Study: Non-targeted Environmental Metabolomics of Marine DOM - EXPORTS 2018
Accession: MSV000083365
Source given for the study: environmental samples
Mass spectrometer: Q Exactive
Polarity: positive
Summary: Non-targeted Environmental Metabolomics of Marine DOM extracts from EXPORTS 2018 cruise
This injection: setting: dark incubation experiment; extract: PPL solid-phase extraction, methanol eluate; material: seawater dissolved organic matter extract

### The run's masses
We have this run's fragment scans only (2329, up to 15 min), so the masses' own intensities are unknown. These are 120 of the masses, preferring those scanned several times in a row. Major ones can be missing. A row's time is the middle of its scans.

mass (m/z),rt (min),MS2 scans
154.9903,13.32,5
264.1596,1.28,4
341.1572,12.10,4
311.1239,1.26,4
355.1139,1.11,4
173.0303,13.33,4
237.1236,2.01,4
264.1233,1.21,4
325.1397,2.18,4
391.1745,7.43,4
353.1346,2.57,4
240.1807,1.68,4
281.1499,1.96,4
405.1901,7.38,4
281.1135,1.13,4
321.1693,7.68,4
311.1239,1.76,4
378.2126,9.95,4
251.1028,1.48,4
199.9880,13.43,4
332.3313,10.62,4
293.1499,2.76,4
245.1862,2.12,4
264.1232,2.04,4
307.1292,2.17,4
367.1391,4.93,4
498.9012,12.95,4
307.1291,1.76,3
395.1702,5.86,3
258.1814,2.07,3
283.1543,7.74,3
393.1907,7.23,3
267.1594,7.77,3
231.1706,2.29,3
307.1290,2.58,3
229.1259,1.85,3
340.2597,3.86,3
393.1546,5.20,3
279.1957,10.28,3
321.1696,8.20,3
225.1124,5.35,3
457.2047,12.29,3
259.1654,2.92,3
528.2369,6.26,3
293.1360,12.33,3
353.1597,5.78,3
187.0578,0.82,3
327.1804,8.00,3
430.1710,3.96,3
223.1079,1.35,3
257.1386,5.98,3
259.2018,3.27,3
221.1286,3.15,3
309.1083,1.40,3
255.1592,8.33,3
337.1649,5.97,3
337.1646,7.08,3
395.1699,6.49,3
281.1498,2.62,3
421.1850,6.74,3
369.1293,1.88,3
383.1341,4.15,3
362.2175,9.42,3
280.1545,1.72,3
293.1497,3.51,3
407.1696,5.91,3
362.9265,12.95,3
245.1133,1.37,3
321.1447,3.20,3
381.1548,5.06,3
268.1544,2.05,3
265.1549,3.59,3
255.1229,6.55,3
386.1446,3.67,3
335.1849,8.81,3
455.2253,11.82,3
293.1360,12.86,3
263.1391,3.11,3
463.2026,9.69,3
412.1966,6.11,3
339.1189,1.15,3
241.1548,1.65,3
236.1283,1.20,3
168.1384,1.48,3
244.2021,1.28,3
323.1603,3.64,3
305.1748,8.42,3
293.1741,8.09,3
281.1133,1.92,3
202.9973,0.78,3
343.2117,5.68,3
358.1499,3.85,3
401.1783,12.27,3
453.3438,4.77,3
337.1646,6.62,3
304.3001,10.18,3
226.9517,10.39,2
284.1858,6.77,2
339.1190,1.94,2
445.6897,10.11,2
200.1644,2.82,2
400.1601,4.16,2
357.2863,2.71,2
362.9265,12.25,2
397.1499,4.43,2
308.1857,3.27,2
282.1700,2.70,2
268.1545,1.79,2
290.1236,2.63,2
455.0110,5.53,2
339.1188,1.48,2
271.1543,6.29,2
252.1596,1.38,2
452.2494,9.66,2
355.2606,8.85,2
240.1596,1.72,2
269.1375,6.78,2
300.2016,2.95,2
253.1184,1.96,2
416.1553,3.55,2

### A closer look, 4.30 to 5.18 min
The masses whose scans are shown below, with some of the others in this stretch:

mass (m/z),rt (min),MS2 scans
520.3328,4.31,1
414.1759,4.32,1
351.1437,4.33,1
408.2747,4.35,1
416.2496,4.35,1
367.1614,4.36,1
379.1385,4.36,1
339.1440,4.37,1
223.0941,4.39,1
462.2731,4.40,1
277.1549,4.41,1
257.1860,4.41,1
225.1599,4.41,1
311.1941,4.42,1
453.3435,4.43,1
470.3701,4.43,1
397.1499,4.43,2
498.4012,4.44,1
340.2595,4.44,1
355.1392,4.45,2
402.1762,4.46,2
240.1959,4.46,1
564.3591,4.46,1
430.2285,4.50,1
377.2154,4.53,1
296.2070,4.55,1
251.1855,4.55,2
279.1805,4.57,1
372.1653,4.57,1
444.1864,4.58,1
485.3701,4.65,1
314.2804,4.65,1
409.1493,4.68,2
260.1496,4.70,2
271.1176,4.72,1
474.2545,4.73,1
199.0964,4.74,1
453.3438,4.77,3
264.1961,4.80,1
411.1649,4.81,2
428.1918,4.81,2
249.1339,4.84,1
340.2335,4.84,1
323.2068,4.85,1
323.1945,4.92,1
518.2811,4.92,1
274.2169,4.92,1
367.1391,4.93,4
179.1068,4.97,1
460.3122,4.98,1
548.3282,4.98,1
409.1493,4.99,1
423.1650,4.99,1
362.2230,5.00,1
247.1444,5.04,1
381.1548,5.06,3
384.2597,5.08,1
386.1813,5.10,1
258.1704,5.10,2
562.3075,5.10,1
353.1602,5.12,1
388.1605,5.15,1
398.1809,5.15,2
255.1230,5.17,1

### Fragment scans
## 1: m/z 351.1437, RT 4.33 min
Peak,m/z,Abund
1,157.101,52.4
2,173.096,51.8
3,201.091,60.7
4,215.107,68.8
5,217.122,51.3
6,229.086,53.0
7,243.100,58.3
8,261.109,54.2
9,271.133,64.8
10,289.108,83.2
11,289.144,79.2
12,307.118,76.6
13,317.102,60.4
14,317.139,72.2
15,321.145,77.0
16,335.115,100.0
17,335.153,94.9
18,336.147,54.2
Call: Fragment formulas: 317.102 C17H17O6+, 307.118 C16H19O6+, 289.144 C17H21O4+, 271.133 C17H19O3+, 215.107 C14H15O2+, 201.091 C13H13O2+. Best ion formula, uncertain: C18H23O7+.

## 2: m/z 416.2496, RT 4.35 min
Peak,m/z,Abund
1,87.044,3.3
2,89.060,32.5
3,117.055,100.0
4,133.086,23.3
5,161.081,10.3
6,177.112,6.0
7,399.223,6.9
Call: Tentatively COC(=O)COCCOCCOCCOCCOCCOCCOCCO or a related isomer (C17H34O10, [M+NH4]+).
Candidates for C17H34O10 [M+NH4]+, with the chance of each: COC(=O)COCCOCCOCCOCCOCCOCCOCCO, p=0.38 | none of these, p=0.62

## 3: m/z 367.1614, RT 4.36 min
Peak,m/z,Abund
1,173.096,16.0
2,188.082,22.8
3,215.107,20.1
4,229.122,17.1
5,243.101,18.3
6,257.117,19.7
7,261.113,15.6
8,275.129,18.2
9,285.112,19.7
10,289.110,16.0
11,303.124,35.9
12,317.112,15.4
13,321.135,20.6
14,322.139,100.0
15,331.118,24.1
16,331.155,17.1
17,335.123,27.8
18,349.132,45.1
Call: Mass differences fit CH3NO to 322.139. Best ion formula, uncertain: C16H23N4O6+. A better scan would help confirm this.

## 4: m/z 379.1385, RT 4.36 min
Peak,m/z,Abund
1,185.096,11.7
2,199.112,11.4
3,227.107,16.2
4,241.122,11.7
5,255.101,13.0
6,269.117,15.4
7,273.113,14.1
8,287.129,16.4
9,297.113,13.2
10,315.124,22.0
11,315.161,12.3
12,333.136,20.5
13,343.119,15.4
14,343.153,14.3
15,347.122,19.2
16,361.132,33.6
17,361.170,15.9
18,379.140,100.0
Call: Mass differences fit CH2O2 + H2O to 315.124. Assigned product ions: 315.124 C18H19O5+, 297.113 C18H17O4+, 287.129 C17H19O4+, 273.113 C16H17O4+, 269.117 C17H17O3+, 227.107 C15H15O2+. Ion formula C19H23O8+; adduct and structure open.

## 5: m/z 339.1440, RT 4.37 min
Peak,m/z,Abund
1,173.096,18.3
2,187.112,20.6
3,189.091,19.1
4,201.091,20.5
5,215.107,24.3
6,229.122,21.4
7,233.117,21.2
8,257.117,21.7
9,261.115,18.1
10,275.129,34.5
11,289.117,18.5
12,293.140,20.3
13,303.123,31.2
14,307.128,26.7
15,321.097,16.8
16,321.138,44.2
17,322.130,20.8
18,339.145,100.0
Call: Mass differences fit 2 H2O to 303.123, CH2O2 + H2O to 275.129. Peaks explained: 303.123 C17H19O5+, 275.129 C16H19O4+, 257.117 C16H17O3+, 233.117 C14H17O3+, 229.122 C15H17O2+, 215.107 C14H15O2+. Likely formula C17H22O7 ([M+H]+, ion C17H23O7+).

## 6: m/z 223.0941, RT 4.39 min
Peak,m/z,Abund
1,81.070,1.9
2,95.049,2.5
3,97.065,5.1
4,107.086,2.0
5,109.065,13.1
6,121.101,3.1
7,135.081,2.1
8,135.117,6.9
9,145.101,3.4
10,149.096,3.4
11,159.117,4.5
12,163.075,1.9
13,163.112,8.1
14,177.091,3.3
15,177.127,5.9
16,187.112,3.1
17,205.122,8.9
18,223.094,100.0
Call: Peaks explained: 149.096 C10H13O+, 135.081 C9H11O+, 121.101 C9H13+, 109.065 C7H9O+, 97.065 C6H9O+, 95.049 C6H7O+. Likely formula C10H16O4 ([M+Na]+, ion C10H16NaO4+).

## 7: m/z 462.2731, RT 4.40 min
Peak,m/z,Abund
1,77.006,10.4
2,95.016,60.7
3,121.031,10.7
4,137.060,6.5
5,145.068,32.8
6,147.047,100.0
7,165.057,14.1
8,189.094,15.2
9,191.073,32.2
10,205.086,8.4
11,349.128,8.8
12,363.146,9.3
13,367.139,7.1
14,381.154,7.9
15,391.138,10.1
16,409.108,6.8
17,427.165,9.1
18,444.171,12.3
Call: Small ions: 137.060 C8H9O2+.

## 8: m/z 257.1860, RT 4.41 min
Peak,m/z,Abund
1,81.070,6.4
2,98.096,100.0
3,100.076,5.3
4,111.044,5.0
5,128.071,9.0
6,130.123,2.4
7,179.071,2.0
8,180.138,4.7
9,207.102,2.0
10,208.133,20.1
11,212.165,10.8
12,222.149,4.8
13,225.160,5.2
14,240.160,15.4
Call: Assigned ions: 208.133 C12H18NO2+, 98.096 C6H12N+. Likely formula C13H24N2O3 ([M+H]+, ion C13H25N2O3+).

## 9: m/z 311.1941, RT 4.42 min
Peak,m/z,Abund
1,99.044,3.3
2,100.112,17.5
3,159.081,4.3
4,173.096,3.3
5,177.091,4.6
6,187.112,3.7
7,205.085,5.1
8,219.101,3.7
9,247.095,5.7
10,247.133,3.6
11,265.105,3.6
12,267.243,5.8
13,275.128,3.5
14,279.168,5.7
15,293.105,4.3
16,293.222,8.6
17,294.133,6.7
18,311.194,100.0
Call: Mass differences fit CH4O to 279.168. Small ions: 100.112 C6H14N+, 99.044 C5H7O2+.

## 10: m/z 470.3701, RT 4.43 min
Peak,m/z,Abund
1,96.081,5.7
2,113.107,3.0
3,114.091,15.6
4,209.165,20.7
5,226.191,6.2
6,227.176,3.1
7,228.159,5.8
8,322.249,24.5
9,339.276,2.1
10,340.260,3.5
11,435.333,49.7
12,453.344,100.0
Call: Mass differences fit NH3 to 453.344, H2O + NH3 to 435.333. Fragments: 453.344 C24H45N4O4+, 435.333 C24H43N4O3+, 322.249 C18H32N3O2+. [M+NH4]+ of C24H44N4O4; best candidate, uncertain: O=C1CCCCCNC(=O)CCCCCNC(=O)CCCCCNC(=O)CCCCCN1.
Candidates for C24H44N4O4 [M+NH4]+, with the chance of each: O=C1CCCCCNC(=O)CCCCCNC(=O)CCCCCNC(=O)CCCCCN1, p=0.63 | none of these, p=0.37

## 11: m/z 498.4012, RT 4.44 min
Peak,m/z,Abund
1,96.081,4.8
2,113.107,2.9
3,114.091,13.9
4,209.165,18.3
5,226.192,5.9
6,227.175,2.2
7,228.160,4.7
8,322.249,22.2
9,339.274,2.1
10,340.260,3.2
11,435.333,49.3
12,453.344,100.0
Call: Mass differences fit C2H7N to 453.344. Small ions: 114.091 C6H12NO+.

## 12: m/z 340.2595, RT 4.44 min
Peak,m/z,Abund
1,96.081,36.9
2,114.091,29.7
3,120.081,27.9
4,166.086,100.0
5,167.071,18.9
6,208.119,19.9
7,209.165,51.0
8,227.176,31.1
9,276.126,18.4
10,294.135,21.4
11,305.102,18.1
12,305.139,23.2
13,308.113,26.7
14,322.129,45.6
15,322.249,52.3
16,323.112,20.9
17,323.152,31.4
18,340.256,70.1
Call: Mass differences fit H2O to 322.249. Ranked ion formulas (unconfirmed): C18H34N3O3+, score 0.82. Top candidate: [M+H]+ of C18H33N3O3. Assuming C18H34N3O3+: assigned product ions: 322.249 C18H32N3O2+, 166.086 C9H12NO2+.

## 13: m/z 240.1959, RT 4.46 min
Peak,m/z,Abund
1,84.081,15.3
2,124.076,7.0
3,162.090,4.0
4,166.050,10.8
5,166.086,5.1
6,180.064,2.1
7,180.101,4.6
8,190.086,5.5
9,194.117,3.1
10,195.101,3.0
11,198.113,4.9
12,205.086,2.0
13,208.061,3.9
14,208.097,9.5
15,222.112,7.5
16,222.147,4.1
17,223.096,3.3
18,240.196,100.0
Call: Fragment formulas: 124.076 C7H10NO+, 84.081 C5H10N+. Best ion formula, uncertain: C14H26NO2+.

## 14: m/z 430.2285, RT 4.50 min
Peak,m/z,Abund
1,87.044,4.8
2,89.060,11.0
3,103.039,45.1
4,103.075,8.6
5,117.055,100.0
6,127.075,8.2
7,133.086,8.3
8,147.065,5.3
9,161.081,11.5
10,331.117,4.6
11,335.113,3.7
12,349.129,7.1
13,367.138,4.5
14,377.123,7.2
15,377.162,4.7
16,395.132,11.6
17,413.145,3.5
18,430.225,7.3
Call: Fragments: 161.081 C7H13O4+, 117.055 C5H9O3+, 103.039 C4H7O3+. Likely formula C17H32O11 ([M+NH4]+, ion C17H36NO11+).
Candidates for C17H32O11 [M+NH4]+, with the chance of each: COC(=O)COCCOCCOCCOCCOCCOCCOCC(=O)O, p=0.44 | none of these, p=0.56

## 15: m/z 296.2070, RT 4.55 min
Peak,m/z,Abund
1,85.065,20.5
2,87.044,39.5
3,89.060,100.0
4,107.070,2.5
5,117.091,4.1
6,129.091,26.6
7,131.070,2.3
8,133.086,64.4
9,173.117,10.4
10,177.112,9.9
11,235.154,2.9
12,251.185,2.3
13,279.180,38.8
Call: Assigned ions: 133.086 C6H13O3+, 89.060 C4H9O2+, 87.044 C4H7O2+. Likely formula C13H26O6 ([M+NH4]+, ion C13H30NO6+).
Candidates for C13H26O6 [M+NH4]+, with the chance of each: C=CCOCCOCCOCCOCCOCCO, p=0.49 | none of these, p=0.51

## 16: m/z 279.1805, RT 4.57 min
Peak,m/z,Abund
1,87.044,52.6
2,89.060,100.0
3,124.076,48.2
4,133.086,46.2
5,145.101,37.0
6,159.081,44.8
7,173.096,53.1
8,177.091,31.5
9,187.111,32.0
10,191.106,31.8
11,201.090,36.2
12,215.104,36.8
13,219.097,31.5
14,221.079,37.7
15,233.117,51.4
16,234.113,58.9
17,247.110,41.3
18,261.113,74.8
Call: Appears at about the same time as scan 15, and together they fit one molecule, C13H26O6, as [M+NH4]+ there and [M+H]+ here. The ion is then C13H27O6+.

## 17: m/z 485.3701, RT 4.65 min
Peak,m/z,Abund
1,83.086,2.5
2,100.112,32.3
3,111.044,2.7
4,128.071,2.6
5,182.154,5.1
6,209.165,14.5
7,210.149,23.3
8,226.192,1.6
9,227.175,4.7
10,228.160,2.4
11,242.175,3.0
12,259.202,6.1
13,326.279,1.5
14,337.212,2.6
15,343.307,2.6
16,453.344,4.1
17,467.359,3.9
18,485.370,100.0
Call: Fragment formulas: 210.149 C12H20NO2+, 100.112 C6H14N+. Likely formula C25H48N4O5 ([M+H]+, ion C25H49N4O5+). Class: Carboxylic acids and derivatives.

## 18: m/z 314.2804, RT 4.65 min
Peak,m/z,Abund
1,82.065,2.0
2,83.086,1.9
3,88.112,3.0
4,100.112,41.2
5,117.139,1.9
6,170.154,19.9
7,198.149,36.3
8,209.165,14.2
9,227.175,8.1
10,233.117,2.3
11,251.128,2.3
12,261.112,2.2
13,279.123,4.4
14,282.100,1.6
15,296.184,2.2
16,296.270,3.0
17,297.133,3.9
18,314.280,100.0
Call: Assigned ions: 296.270 C17H34N3O+, 227.175 C12H23N2O2+, 198.149 C11H20NO2+, 170.154 C10H20NO+, 100.112 C6H14N+, 88.112 C5H14N+. Likely formula C17H35N3O2 ([M+H]+, ion C17H36N3O2+).
Candidates for C17H35N3O2 [M+H]+, with the chance of each: CCCCCNC(=O)CCCCC(=O)NCCCCCCN (in silico), p=0.20 | none of these, p=0.80

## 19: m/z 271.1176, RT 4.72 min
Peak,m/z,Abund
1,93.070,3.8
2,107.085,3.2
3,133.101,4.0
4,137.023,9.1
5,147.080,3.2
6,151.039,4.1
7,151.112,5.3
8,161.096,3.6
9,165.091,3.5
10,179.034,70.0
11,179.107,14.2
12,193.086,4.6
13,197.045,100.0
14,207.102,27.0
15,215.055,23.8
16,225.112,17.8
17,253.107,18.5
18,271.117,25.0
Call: Fragments: 207.102 C12H15O3+, 197.045 C9H9O5+. Ion formula C13H19O6+; adduct and structure open.

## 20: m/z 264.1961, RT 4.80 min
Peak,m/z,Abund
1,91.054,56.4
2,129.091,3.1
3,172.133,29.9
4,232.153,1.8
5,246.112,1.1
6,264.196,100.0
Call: Ion formula C16H26NO2+; adduct and structure open.

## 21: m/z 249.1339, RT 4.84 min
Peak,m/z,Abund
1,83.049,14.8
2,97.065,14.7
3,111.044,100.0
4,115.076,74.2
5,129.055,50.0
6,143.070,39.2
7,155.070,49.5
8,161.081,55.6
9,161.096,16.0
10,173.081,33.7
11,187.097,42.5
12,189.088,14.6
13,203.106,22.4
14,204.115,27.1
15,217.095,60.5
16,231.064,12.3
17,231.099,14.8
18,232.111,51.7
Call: Assigned product ions: 115.076 C6H11O2+, 111.044 C6H7O2+. Likely formula C11H20O6 ([M+H]+, ion C11H21O6+).

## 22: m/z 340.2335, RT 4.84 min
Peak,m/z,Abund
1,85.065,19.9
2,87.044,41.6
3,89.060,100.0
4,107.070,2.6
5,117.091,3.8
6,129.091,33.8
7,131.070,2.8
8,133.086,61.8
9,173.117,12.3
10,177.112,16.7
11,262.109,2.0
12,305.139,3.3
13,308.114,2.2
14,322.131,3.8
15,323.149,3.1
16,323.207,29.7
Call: Fragment formulas: 323.207 C15H31O7+, 133.086 C6H13O3+, 129.091 C7H13O2+, 89.060 C4H9O2+, 87.044 C4H7O2+, 85.065 C5H9O+. Likely formula C15H30O7 ([M+NH4]+, ion C15H34NO7+).
Candidates for C15H30O7 [M+NH4]+, with the chance of each: C=CCOCCOCCOCCOCCOCCOCCO, p=0.43 | C=C(C)OCCOCCOCCOCCOCCOCCO, p=0.04 | none of these, p=0.53

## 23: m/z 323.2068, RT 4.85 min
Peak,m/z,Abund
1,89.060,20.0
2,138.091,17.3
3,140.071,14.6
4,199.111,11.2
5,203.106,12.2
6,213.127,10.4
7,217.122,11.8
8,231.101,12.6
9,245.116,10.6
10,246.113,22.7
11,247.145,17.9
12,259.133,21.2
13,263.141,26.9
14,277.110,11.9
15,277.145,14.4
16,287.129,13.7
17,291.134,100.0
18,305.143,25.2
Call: Appears at about the same time as scan 22, and the two masses fit one molecule, C15H30O7, as [M+NH4]+ there and [M+H]+ here. So this ion is probably C15H31O7+.

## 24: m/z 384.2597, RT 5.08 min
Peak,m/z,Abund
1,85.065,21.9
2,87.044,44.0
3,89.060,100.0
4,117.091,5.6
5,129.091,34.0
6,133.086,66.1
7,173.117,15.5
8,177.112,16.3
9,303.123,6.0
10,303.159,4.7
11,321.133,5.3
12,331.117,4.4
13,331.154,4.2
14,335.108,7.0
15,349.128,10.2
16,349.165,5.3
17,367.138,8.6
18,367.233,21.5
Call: Fragments: 133.086 C6H13O3+, 89.060 C4H9O2+. Likely formula C17H34O8 ([M+NH4]+, ion C17H38NO8+).
Candidates for C17H34O8 [M+NH4]+, with the chance of each: C=CCOCCOCCOCCOCCOCCOCCOCCO, p=0.45 | C=C(C)OCCOCCOCCOCCOCCOCCOCCO, p=0.03 | none of these, p=0.52

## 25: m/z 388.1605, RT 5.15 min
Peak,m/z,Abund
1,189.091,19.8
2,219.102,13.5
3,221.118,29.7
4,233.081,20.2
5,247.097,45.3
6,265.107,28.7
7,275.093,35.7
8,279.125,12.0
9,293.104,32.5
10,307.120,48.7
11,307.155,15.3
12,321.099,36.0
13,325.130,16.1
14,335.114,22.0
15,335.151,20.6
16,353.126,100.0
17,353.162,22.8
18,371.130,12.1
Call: Best ion formula, uncertain: C17H26NO9+. The call may need more than this one scan.

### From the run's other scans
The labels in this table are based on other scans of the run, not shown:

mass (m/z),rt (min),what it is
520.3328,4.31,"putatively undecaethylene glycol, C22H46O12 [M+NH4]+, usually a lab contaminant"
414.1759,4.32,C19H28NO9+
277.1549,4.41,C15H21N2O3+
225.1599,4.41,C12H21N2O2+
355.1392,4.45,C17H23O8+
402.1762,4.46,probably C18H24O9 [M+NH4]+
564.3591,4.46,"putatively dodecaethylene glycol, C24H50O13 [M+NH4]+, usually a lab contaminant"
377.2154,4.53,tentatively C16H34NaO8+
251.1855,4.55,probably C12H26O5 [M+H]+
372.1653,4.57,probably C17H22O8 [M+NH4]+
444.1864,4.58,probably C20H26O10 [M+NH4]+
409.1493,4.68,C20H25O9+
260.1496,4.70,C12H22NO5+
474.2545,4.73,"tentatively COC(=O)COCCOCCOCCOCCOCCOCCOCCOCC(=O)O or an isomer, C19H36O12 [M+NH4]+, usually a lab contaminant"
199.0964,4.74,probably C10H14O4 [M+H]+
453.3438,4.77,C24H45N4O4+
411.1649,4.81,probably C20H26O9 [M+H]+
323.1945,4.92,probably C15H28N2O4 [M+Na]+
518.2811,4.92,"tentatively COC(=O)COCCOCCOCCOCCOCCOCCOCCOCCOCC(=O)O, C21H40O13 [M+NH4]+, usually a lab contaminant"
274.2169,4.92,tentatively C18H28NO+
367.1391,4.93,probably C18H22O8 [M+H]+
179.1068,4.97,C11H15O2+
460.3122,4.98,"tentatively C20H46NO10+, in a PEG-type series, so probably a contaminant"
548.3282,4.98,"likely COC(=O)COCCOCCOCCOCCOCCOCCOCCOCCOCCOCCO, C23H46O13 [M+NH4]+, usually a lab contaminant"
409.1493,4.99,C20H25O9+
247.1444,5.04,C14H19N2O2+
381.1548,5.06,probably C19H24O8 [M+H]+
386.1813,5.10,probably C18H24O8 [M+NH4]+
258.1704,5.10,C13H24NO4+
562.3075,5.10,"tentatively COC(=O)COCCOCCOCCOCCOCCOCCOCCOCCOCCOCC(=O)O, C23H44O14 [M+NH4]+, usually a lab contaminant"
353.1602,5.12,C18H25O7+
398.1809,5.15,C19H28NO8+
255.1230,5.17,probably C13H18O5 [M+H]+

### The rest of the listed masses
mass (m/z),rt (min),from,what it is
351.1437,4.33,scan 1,tentatively C18H23O7+
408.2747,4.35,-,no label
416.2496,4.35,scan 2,"tentatively COC(=O)COCCOCCOCCOCCOCCOCCOCCO or an isomer, C17H34O10 [M+NH4]+, usually a lab contaminant"
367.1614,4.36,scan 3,tentatively C16H23N4O6+
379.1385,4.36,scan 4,C19H23O8+
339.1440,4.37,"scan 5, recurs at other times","probably C17H22O7 [M+H]+ (perhaps background, or a peak's tail)"
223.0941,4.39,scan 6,probably C10H16O4 [M+Na]+
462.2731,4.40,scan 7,no label
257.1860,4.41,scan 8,probably C13H24N2O3 [M+H]+
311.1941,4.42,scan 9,no label
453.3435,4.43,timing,"probably [M+H]+ of the molecule that gives 470.3701 (tentatively O=C1CCCCCNC(=O)CCCCCNC(=O)CCCCCNC(=O)CCCCCN1), usually a lab contaminant"
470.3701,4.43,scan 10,"tentatively O=C1CCCCCNC(=O)CCCCCNC(=O)CCCCCNC(=O)CCCCCN1, C24H44N4O4 [M+NH4]+, usually a lab contaminant"
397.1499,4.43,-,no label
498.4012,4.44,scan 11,no label
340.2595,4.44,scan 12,no label
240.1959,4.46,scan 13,tentatively C14H26NO2+
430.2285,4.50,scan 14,"probably C17H32O11 [M+NH4]+, in a PEG-type series, so probably a contaminant"
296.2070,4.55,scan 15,"probably C13H26O6 [M+NH4]+, in a PEG-type series, so probably a contaminant"
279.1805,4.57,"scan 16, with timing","probably [M+H]+ of the molecule that gives 296.2070 (C13H26O6), in a PEG-type series, so probably a contaminant"
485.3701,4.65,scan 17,probably C25H48N4O5 [M+H]+
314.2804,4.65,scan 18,probably C17H35N3O2 [M+H]+
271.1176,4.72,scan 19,C13H19O6+
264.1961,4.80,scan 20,C16H26NO2+
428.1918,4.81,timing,probably [M+NH4]+ of the molecule that gives 411.1649 (C20H26O9)
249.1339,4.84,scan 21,probably C11H20O6 [M+H]+
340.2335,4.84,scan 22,"probably C15H30O7 [M+NH4]+, in a PEG-type series, so probably a contaminant"
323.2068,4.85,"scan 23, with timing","probably [M+H]+ of the molecule that gives 340.2335 (C15H30O7), in a PEG-type series, so probably a contaminant"
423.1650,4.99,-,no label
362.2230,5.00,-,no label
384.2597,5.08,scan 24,"probably C17H34O8 [M+NH4]+, in a PEG-type series, so probably a contaminant"
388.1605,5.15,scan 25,tentatively C17H26NO9+

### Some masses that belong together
- At 4.43 min, 2 masses probably come from one molecule, tentatively O=C1CCCCCNC(=O)CCCCCNC(=O)CCCCCNC(=O)CCCCCN1 (C24H44N4O4), usually a lab contaminant: 470.3701 [M+NH4]+ and 453.3435 [M+H]+.
- At 4.55 min, 2 masses probably come from one molecule, C13H26O6, in a PEG-type series, so probably a contaminant: 296.2070 [M+NH4]+ and 279.1805 [M+H]+.
- At 4.81 min, 2 masses probably come from one molecule, C20H26O9: 411.1649 [M+H]+ and 428.1918 [M+NH4]+.
- At 4.84 min, 2 masses probably come from one molecule, C15H30O7, in a PEG-type series, so probably a contaminant: 340.2335 [M+NH4]+ and 323.2068 [M+H]+.